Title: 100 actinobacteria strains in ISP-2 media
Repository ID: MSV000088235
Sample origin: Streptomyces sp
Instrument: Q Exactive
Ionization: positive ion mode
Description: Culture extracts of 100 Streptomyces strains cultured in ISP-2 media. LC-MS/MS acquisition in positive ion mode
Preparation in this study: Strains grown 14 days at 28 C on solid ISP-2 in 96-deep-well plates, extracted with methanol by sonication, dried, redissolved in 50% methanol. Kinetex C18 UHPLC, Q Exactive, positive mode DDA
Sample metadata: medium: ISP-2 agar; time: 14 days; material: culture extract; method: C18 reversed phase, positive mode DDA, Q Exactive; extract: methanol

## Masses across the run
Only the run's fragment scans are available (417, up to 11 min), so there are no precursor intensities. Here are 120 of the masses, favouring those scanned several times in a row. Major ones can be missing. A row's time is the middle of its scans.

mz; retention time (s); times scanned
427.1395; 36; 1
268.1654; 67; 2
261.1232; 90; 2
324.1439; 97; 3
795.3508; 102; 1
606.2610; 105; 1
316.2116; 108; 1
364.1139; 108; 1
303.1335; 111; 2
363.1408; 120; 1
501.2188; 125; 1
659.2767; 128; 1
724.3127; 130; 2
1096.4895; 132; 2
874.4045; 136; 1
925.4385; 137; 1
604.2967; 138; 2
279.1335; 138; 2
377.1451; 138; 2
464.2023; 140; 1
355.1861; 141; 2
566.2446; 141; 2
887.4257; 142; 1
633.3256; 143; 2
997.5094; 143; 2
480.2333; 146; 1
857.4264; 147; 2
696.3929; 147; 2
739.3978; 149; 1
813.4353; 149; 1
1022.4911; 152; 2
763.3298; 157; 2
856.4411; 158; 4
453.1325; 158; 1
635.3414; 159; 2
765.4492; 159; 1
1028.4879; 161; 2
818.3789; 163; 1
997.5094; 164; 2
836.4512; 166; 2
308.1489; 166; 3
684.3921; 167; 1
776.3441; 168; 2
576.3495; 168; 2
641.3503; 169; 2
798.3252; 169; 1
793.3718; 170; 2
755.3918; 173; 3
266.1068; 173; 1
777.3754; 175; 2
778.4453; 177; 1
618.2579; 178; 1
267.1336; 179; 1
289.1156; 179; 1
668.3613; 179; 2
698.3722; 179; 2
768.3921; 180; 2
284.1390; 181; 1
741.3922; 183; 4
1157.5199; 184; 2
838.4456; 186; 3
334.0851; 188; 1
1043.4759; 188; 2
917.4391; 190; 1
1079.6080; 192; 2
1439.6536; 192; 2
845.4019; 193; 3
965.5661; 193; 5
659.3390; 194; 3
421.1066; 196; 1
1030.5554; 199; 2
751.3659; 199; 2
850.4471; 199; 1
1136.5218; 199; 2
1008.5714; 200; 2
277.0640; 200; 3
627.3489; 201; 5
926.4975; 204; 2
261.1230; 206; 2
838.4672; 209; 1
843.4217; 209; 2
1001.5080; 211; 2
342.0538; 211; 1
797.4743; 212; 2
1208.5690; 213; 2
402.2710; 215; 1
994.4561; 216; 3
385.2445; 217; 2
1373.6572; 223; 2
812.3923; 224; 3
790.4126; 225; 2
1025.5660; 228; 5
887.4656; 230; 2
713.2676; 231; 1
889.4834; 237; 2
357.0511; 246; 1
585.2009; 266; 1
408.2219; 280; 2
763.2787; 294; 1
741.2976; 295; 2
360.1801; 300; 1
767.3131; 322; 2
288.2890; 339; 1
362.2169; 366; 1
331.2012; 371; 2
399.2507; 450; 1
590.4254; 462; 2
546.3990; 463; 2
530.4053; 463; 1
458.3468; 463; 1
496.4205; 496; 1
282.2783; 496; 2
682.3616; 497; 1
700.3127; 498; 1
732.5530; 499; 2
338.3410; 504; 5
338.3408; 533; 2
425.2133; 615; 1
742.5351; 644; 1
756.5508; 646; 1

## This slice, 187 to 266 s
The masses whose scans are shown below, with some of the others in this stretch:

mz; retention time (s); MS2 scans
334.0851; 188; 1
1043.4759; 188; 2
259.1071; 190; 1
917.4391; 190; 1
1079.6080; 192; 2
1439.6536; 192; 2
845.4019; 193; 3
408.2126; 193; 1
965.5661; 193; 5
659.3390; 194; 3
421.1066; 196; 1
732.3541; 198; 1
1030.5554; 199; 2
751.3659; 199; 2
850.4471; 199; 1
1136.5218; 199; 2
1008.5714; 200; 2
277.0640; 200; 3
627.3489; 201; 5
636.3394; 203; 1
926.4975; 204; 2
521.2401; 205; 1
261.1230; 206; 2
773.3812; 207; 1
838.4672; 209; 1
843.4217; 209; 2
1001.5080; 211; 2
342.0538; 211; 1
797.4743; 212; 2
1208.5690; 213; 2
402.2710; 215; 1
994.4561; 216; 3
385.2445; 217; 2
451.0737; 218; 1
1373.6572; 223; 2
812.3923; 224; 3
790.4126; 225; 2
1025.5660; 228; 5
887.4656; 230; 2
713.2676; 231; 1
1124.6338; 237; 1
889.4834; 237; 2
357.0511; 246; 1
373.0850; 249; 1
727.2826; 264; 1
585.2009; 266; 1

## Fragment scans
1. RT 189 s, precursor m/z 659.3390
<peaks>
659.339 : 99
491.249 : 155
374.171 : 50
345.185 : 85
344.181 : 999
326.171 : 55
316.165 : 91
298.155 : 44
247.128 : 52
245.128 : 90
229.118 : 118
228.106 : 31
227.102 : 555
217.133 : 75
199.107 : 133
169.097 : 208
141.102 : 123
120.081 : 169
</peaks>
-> Likely formula C32H46N6O9 ([M+H]+, ion C32H47N6O9+). Likely class: Carboxylic acids and derivatives.
Structure candidates for C32H46N6O9 [M+H]+, most likely first: CC(N)C(=O)N1CCCC1C(=O)NC(Cc1ccccc1)C(=O)N1CCCC1C(=O)NC(CCC(=O)O)C(=O)NC(C(=O)O)C(C)C (in silico), p=23%; none of these, p=77%
Peak assignments: 659.339 C32H47N6O9+ (precursor); 491.249 C24H35N4O7+; 374.171 C19H24N3O5+; 344.181 C15H26N3O6+; 326.171 C15H24N3O5+; 316.165 C17H22N3O3+; 298.155 C17H20N3O2+; 247.128 C10H19N2O5+; 245.128 C14H17N2O2+; 229.118 C10H17N2O4+; 227.102 C10H15N2O4+; 217.133 C13H17N2O+; 199.107 C9H15N2O3+; 169.097 C8H13N2O2+; 141.102 C7H13N2O+; 120.081 C8H10N+

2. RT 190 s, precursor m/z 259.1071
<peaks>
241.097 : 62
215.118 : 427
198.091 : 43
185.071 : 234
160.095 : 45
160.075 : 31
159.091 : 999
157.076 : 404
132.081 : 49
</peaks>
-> Likely formula C14H14N2O3 ([M+H]+, ion C14H15N2O3+).
Peak assignments: 241.097 C14H13N2O2+ (loss of H2O); 215.118 C13H15N2O+ (loss of CO2); 198.091 C13H12NO+ (loss of CH3NO2); 185.071 C11H9N2O+ (loss of C3H6O2); 159.091 C10H11N2+; 157.076 C10H9N2+; 132.081 C9H10N+

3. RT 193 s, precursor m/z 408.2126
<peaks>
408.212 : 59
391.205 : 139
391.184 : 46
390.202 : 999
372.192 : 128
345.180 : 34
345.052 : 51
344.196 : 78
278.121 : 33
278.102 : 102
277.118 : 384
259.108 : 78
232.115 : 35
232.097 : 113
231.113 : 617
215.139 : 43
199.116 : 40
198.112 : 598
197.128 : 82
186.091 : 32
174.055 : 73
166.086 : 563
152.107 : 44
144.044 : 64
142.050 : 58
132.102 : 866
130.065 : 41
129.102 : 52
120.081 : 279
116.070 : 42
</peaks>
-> Likely formula C20H29N3O6 ([M+H]+, ion C20H30N3O6+). Likely class: Carboxylic acids and derivatives.
Structure candidates for C20H29N3O6 [M+H]+, most likely first: CC(C)CC(NC(=O)CCC(N)C(=O)NC(Cc1ccccc1)C(=O)O)C(=O)O (in silico), p=9%; CCC(C)C(NC(=O)CCC(N)C(=O)O)C(=O)NC(Cc1ccccc1)C(=O)O, p=6%; none of these, p=85%
Peak assignments: 408.212 C20H30N3O6+ (precursor); 391.184 C20H27N2O6+ (loss of NH3); 390.202 C20H28N3O5+ (loss of H2O); 372.192 C20H26N3O4+ (loss of 2 H2O); 344.196 C19H26N3O3+ (loss of CH2O2 + H2O); 278.102 C14H16NO5+; 277.118 C14H17N2O4+; 259.108 C14H15N2O3+; 232.097 C13H14NO3+; 231.113 C13H15N2O2+; 215.139 C10H19N2O3+; 198.112 C10H16NO3+; 197.128 C10H17N2O2+; 174.055 C10H8NO2+; 166.086 C9H12NO2+; 152.107 C9H14NO+; 144.044 C9H6NO+; 142.050 C6H8NO3+; 132.102 C6H14NO2+; 130.065 C9H8N+; 129.102 C6H13N2O+; 120.081 C8H10N+; 116.070 C5H10NO2+

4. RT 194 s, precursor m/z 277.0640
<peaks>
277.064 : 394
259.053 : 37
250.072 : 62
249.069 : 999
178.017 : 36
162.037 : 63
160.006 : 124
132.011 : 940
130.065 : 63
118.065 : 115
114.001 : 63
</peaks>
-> Ion formula C13H13N2O3S+; adduct and structure open.
Peak assignments: 277.064 C13H13N2O3S+ (precursor); 249.069 C12H13N2O2S+ (loss of CO); 162.037 C9H8NS+; 160.006 C5H6NO3S+; 132.011 C4H6NO2S+; 130.065 C9H8N+; 118.065 C8H8N+; 114.001 C4H4NOS+

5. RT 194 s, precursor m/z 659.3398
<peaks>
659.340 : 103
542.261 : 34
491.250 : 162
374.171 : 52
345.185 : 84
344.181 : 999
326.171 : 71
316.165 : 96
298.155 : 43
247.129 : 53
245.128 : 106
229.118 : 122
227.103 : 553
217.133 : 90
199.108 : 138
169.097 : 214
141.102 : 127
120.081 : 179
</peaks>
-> Likely formula C32H46N6O9 ([M+H]+, ion C32H47N6O9+). Likely class: Carboxylic acids and derivatives.
Structure candidates for C32H46N6O9 [M+H]+, most likely first: CC(N)C(=O)N1CCCC1C(=O)NC(Cc1ccccc1)C(=O)N1CCCC1C(=O)NC(CCC(=O)O)C(=O)NC(C(=O)O)C(C)C (in silico), p=23%; none of these, p=77%
Peak assignments: 659.340 C32H47N6O9+ (precursor); 491.250 C24H35N4O7+; 374.171 C19H24N3O5+; 344.181 C15H26N3O6+; 326.171 C15H24N3O5+; 316.165 C17H22N3O3+; 298.155 C17H20N3O2+; 247.129 C10H19N2O5+; 245.128 C14H17N2O2+; 229.118 C10H17N2O4+; 227.103 C10H15N2O4+; 217.133 C13H17N2O+; 199.108 C9H15N2O3+; 169.097 C8H13N2O2+; 141.102 C7H13N2O+; 120.081 C8H10N+

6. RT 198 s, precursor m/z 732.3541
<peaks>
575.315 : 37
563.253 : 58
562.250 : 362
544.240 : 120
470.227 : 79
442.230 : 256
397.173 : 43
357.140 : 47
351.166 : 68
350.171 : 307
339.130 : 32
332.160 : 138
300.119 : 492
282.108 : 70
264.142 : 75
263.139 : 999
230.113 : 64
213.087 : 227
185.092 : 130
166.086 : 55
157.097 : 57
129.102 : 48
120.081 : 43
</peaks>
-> Likely formula C34H49N7O11 ([M+H]+, ion C34H50N7O11+).
Peak assignments: 562.250 C26H36N5O9+; 544.240 C26H34N5O8+; 282.108 C12H16N3O5+; 263.139 C14H19N2O3+; 230.113 C9H16N3O4+; 213.087 C9H13N2O4+; 185.092 C8H13N2O3+; 166.086 C9H12NO2+; 157.097 C7H13N2O2+; 129.102 C6H13N2O+; 120.081 C8H10N+

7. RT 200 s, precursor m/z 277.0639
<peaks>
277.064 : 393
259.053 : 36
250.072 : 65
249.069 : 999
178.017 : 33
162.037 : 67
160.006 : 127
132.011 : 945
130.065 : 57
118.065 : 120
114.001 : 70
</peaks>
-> Ion formula C13H13N2O3S+; adduct and structure open.
Peak assignments: 277.064 C13H13N2O3S+ (precursor); 249.069 C12H13N2O2S+ (loss of CO); 162.037 C9H8NS+; 160.006 C5H6NO3S+; 132.011 C4H6NO2S+; 130.065 C9H8N+; 118.065 C8H8N+; 114.001 C4H4NOS+

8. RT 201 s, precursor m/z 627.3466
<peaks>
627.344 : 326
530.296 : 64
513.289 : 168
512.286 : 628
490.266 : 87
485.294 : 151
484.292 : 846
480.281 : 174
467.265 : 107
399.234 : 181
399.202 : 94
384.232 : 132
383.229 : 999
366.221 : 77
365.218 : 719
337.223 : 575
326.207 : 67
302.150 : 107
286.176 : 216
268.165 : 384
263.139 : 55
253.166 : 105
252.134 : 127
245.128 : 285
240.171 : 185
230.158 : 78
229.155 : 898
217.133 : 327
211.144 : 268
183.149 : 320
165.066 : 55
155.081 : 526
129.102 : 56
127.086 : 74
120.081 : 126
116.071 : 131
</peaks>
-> Likely formula C32H46N6O7 ([M+H]+, ion C32H47N6O7+). Likely class: Polypeptides.
Structure candidates for C32H46N6O7 [M+H]+, most likely first: Isoleucine, L-prolyl-phenylalanyl-prolylglycyl-prolyl-, CCC(C)C(NC(=O)C1CCCN1C(=O)CNC(=O)C1CCCN1C(=O)C(Cc1ccccc1)NC(=O)C1CCCN1)C(=O)O, p=12%; CC(C)CC(NC(=O)C1CCCN1C(=O)CNC(=O)C1CCCN1C(=O)C(N)Cc1ccccc1)C(=O)N1CCCC1C(=O)O (in silico), p=3%; none of these, p=85%
Peak assignments: 627.344 C32H47N6O7+ (precursor); 530.296 C27H40N5O6+ (loss of C5H7NO); 512.286 C27H38N5O5+; 490.266 C24H36N5O6+; 484.292 C26H38N5O4+; 480.281 C23H38N5O6+; 467.265 C26H35N4O4+; 399.234 C17H31N6O5+; 399.202 C21H27N4O4+; 383.229 C18H31N4O5+; 365.218 C18H29N4O4+; 326.207 C16H28N3O4+; 302.150 C16H20N3O3+; 286.176 C13H24N3O4+; 268.165 C13H22N3O3+; 263.139 C14H19N2O3+; 252.134 C12H18N3O3+; 245.128 C14H17N2O2+; 240.171 C12H22N3O2+; 229.155 C11H21N2O3+; 217.133 C13H17N2O+; 211.144 C11H19N2O2+; 183.149 C10H19N2O+; 165.066 C8H9N2O2+; 155.081 C7H11N2O2+; 129.102 C6H13N2O+; 127.086 C6H11N2O+; 120.081 C8H10N+; 116.071 C5H10NO2+

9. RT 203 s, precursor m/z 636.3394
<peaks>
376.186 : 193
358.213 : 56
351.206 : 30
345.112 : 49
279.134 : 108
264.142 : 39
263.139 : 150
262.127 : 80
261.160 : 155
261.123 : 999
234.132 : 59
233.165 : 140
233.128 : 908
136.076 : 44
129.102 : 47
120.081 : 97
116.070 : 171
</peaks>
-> Likely formula C34H45N5O7 ([M+H]+, ion C34H46N5O7+).
Structure candidates for C34H45N5O7 [M+H]+, most likely first: CCC(C)C(NC(=O)C(N)Cc1ccccc1)C(=O)N1CCCC1C(=O)NC(Cc1ccc(O)cc1)C(=O)N1CCCC1C(=O)O (in silico), p=7%; CC(C)CC(NC(=O)C(N)Cc1ccccc1)C(=O)N1CCCC1C(=O)NC(Cc1ccc(O)cc1)C(=O)N1CCCC1C(=O)O (in silico), p=5%; none of these, p=88%
Peak assignments: 376.186 C19H26N3O5+; 358.213 C20H28N3O3+; 279.134 C14H19N2O4+; 263.139 C14H19N2O3+; 261.160 C15H21N2O2+; 261.123 C14H17N2O3+; 233.165 C14H21N2O+; 233.128 C13H17N2O2+; 136.076 C8H10NO+; 129.102 C6H13N2O+; 120.081 C8H10N+; 116.070 C5H10NO2+

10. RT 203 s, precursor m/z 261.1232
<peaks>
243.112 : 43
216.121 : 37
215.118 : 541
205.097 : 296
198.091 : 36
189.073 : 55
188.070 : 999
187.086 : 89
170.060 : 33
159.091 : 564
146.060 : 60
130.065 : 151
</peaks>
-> Ion formula C14H17N2O3+; adduct and structure open. Likely class: Carboxylic acids and derivatives. Possibly formed in the source.
Peak assignments: 243.112 C14H15N2O2+ (loss of H2O); 215.118 C13H15N2O+ (loss of CH2O2); 205.097 C11H13N2O2+ (loss of C3H4O); 188.070 C11H10NO2+ (loss of C3H7NO); 187.086 C11H11N2O+ (loss of C3H6O2); 159.091 C10H11N2+; 146.060 C9H8NO+; 130.065 C9H8N+

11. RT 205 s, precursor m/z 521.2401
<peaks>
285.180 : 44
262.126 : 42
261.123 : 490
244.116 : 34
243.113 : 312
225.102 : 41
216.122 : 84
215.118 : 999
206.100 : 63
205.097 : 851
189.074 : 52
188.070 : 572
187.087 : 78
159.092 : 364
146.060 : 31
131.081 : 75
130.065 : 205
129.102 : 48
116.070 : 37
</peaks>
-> Ion formula C28H33N4O6+; adduct and structure open. Likely class: Carboxylic acids and derivatives.
Peak assignments: 285.180 C14H25N2O4+; 261.123 C14H17N2O3+; 243.113 C14H15N2O2+; 225.102 C14H13N2O+; 215.118 C13H15N2O+; 205.097 C11H13N2O2+; 188.070 C11H10NO2+; 187.087 C11H11N2O+; 159.092 C10H11N2+; 131.081 C5H11N2O2+; 130.065 C9H8N+; 129.102 C6H13N2O+

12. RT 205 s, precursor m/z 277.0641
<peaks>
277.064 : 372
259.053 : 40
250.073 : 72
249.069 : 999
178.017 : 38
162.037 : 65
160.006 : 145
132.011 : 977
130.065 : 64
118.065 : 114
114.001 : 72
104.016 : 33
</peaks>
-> Likely formula C13H12N2O3S ([M+H]+, ion C13H13N2O3S+).
Structure candidates for C13H12N2O3S [M+H]+, most likely first: O=C(O)C1CSC(c2c[nH]c3ccccc23)C(=O)N1 (in silico), p=9%; O=C(O)C1CSC(=O)C(c2c[nH]c3ccccc23)N1 (in silico), p=4%; none of these, p=87%
Peak assignments: 277.064 C13H13N2O3S+ (precursor); 259.053 C13H11N2O2S+ (loss of H2O); 249.069 C12H13N2O2S+ (loss of CO); 162.037 C9H8NS+; 160.006 C5H6NO3S+; 132.011 C4H6NO2S+; 130.065 C9H8N+; 118.065 C8H8N+; 114.001 C4H4NOS+

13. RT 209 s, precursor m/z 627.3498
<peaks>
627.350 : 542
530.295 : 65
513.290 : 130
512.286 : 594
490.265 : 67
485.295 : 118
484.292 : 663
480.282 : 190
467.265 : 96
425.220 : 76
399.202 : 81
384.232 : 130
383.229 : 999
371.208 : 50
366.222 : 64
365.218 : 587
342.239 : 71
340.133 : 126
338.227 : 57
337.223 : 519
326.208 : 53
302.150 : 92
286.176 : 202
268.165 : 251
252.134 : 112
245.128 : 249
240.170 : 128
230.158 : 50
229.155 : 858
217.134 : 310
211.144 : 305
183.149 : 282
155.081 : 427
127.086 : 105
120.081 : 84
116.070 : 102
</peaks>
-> Likely formula C32H46N6O7 ([M+H]+, ion C32H47N6O7+). Likely class: Polypeptides.
Structure candidates for C32H46N6O7 [M+H]+, most likely first: Isoleucine, L-prolyl-phenylalanyl-prolylglycyl-prolyl-, CCC(C)C(NC(=O)C1CCCN1C(=O)CNC(=O)C1CCCN1C(=O)C(Cc1ccccc1)NC(=O)C1CCCN1)C(=O)O, p=12%; CC(C)CC(NC(=O)C1CCCN1C(=O)CNC(=O)C1CCCN1C(=O)C(N)Cc1ccccc1)C(=O)N1CCCC1C(=O)O (in silico), p=3%; none of these, p=85%
Peak assignments: 627.350 C32H47N6O7+ (precursor); 530.295 C27H40N5O6+ (loss of C5H7NO); 512.286 C27H38N5O5+; 490.265 C24H36N5O6+; 484.292 C26H38N5O4+; 480.282 C23H38N5O6+; 467.265 C26H35N4O4+; 425.220 C23H29N4O4+; 399.202 C21H27N4O4+; 383.229 C18H31N4O5+; 365.218 C18H29N4O4+; 342.239 C17H32N3O4+; 340.133 C23H18NO2+; 326.208 C16H28N3O4+; 302.150 C16H20N3O3+; 286.176 C13H24N3O4+; 268.165 C13H22N3O3+; 252.134 C12H18N3O3+; 245.128 C14H17N2O2+; 240.170 C12H22N3O2+; 229.155 C11H21N2O3+; 217.134 C13H17N2O+; 211.144 C11H19N2O2+; 183.149 C10H19N2O+; 155.081 C7H11N2O2+; 127.086 C6H11N2O+; 120.081 C8H10N+; 116.070 C5H10NO2+

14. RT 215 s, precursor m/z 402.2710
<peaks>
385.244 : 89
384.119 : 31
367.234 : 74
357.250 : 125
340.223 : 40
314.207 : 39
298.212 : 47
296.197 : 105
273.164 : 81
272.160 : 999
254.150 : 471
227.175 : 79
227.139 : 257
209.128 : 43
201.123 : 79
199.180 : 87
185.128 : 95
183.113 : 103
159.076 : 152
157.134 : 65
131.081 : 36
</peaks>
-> Ion formula C18H36N5O5+; adduct and structure open.
Peak assignments: 385.244 C18H33N4O5+ (loss of NH3); 367.234 C18H31N4O4+ (loss of H2O + NH3); 357.250 C17H33N4O4+ (loss of CH3NO); 298.212 C15H28N3O3+; 296.197 C15H26N3O3+; 272.160 C12H22N3O4+; 254.150 C12H20N3O3+; 227.175 C12H23N2O2+; 227.139 C11H19N2O3+; 209.128 C11H17N2O2+; 201.123 C9H17N2O3+; 199.180 C11H23N2O+; 185.128 C9H17N2O2+; 183.113 C9H15N2O2+; 159.076 C6H11N2O3+; 157.134 C8H17N2O+

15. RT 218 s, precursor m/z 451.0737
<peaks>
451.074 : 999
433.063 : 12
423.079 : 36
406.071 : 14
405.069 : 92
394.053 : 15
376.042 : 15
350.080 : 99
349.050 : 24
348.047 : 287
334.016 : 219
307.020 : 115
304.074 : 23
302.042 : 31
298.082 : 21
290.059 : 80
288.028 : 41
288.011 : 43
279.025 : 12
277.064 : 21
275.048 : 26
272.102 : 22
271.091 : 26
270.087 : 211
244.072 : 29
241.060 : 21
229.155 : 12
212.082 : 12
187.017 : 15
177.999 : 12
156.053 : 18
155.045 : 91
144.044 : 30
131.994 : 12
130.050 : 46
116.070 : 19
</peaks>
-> Precursor loses CO to 423.079, CH2O2 to 405.069. Small ions: 155.045 C6H7N2O3+, 130.050 C5H8NO3+, 116.070 C5H10NO2+. Tentative formulas, best first: C18H19N4O6S2+, score 0.21.

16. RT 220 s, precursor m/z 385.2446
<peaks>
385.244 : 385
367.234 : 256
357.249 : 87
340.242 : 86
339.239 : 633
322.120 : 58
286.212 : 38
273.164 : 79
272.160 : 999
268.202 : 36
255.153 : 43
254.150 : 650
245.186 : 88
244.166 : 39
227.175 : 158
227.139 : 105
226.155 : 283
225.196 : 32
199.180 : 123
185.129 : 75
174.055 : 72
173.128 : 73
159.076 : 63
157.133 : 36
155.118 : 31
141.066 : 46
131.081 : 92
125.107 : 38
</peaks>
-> Likely formula C18H32N4O5 ([M+H]+, ion C18H33N4O5+). Likely class: Carboxylic acids and derivatives.
Peak assignments: 385.244 C18H33N4O5+ (precursor); 367.234 C18H31N4O4+ (loss of H2O); 357.249 C17H33N4O4+ (loss of CO); 339.239 C17H31N4O3+ (loss of CH2O2); 272.160 C12H22N3O4+; 254.150 C12H20N3O3+; 245.186 C12H25N2O3+; 227.175 C12H23N2O2+; 227.139 C11H19N2O3+; 226.155 C11H20N3O2+; 199.180 C11H23N2O+; 185.129 C9H17N2O2+; 174.055 C10H8NO2+; 173.128 C8H17N2O2+; 159.076 C6H11N2O3+; 141.066 C6H9N2O2+; 131.081 C5H11N2O2+

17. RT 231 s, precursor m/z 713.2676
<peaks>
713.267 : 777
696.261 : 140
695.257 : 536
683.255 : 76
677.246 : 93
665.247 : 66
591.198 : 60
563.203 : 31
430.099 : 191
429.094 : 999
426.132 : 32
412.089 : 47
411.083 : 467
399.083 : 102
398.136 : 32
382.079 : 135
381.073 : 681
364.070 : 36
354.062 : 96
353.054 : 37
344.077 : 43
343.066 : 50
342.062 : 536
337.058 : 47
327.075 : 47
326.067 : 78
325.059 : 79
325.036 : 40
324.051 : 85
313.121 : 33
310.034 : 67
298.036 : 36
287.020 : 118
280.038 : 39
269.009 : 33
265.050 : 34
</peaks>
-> Precursor loses H2O to 695.257. Tentative formulas, best first: C34H41N4O13+, score 0.11.

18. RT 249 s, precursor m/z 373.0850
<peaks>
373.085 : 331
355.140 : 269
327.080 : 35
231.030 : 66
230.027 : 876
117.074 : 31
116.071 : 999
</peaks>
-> Formula only (level 4): C18H16N2O5S, [M+H]+.
Peak assignments: 373.085 C18H17N2O5S+ (precursor); 230.027 C12H8NO2S+; 116.071 C5H10NO2+

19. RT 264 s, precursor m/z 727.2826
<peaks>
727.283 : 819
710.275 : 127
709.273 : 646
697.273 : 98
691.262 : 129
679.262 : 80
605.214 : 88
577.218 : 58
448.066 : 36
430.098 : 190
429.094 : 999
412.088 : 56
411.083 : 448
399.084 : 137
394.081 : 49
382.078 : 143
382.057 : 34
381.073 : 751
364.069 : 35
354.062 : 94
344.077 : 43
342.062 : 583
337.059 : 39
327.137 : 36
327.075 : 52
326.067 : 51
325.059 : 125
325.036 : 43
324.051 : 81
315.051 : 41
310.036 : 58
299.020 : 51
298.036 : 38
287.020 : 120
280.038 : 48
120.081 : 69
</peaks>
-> Precursor loses H2O to 709.273, 2 H2O to 691.262. Small ions: 120.081 C8H10N+. Tentative formulas, best first: C38H44N2NaO11+, score 0.33.

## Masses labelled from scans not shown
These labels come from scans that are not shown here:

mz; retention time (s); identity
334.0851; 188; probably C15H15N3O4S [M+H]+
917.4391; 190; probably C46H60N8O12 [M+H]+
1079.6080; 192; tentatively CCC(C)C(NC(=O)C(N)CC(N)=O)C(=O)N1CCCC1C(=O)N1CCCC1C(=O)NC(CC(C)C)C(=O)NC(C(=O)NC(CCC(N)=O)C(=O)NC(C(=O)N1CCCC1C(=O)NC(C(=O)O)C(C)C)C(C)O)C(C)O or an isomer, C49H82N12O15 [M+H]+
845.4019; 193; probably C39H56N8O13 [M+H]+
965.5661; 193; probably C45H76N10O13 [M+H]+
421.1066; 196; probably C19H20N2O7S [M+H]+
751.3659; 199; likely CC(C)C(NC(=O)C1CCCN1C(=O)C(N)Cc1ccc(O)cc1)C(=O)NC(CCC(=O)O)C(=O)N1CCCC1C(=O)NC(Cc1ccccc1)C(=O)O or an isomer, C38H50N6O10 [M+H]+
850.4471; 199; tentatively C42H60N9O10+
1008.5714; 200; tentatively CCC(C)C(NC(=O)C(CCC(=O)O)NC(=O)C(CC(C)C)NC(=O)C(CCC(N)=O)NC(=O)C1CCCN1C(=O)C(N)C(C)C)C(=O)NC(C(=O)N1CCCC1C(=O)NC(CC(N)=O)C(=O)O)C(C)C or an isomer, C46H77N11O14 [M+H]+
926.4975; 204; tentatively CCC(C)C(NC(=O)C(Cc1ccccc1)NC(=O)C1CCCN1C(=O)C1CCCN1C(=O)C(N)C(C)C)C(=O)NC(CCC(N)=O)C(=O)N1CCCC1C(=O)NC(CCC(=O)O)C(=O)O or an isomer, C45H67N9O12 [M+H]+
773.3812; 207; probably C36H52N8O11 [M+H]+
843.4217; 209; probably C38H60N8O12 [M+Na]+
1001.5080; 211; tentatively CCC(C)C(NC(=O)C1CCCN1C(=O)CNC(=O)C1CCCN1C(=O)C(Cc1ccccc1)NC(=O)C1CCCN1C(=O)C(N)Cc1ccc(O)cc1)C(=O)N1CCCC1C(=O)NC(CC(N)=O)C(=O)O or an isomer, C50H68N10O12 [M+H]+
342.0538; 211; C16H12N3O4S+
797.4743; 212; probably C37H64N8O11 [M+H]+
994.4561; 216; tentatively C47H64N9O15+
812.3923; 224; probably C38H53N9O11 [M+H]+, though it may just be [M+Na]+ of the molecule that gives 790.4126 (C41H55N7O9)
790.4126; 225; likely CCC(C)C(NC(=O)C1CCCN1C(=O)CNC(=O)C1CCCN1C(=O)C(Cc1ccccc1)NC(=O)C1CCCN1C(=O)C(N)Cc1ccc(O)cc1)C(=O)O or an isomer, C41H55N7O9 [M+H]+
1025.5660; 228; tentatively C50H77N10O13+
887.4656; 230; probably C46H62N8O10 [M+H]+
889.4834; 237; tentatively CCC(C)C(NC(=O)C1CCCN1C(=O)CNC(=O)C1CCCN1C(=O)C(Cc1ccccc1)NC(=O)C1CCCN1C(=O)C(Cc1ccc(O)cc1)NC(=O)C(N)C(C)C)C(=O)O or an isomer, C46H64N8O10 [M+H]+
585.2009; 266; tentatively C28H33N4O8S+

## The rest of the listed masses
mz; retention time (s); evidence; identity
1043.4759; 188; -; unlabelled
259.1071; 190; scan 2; probably C14H14N2O3 [M+H]+
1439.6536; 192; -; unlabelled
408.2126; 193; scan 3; probably C20H29N3O6 [M+H]+
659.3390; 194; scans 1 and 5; probably C32H46N6O9 [M+H]+
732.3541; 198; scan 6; probably C34H49N7O11 [M+H]+
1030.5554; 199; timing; probably [M+Na]+ of the molecule that gives 1008.5714 (C46H77N11O14)
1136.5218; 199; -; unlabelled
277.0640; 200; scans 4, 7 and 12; probably C13H12N2O3S [M+H]+
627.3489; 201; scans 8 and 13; probably C32H46N6O7 [M+H]+
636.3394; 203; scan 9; probably C34H45N5O7 [M+H]+
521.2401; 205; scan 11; C28H33N4O6+
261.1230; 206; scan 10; C14H17N2O3+
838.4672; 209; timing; probably [M+NH4]+ of the molecule that gives 843.4217 (C38H60N8O12)
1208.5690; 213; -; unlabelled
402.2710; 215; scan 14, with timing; probably [M+NH4]+ of the molecule that gives 385.2445 (C18H32N4O5)
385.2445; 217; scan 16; probably C18H32N4O5 [M+H]+
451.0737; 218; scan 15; unlabelled
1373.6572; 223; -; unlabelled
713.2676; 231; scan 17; unlabelled
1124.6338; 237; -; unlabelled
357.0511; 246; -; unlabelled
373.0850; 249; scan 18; probably C18H16N2O5S [M+H]+
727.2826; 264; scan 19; unlabelled

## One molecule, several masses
- At 200 s, 2 masses probably come from one molecule, tentatively CCC(C)C(NC(=O)C(CCC(=O)O)NC(=O)C(CC(C)C)NC(=O)C(CCC(N)=O)NC(=O)C1CCCN1C(=O)C(N)C(C)C)C(=O)NC(C(=O)N1CCCC1C(=O)NC(CC(N)=O)C(=O)O)C(C)C or an isomer (C46H77N11O14): 1008.5714 [M+H]+ and 1030.5554 [M+Na]+.
- At 209 s, 2 masses probably come from one molecule, C38H60N8O12: 843.4217 [M+Na]+ and 838.4672 [M+NH4]+.
- At 217 s, 2 masses probably come from one molecule, C18H32N4O5: 385.2445 [M+H]+ and 402.2710 [M+NH4]+.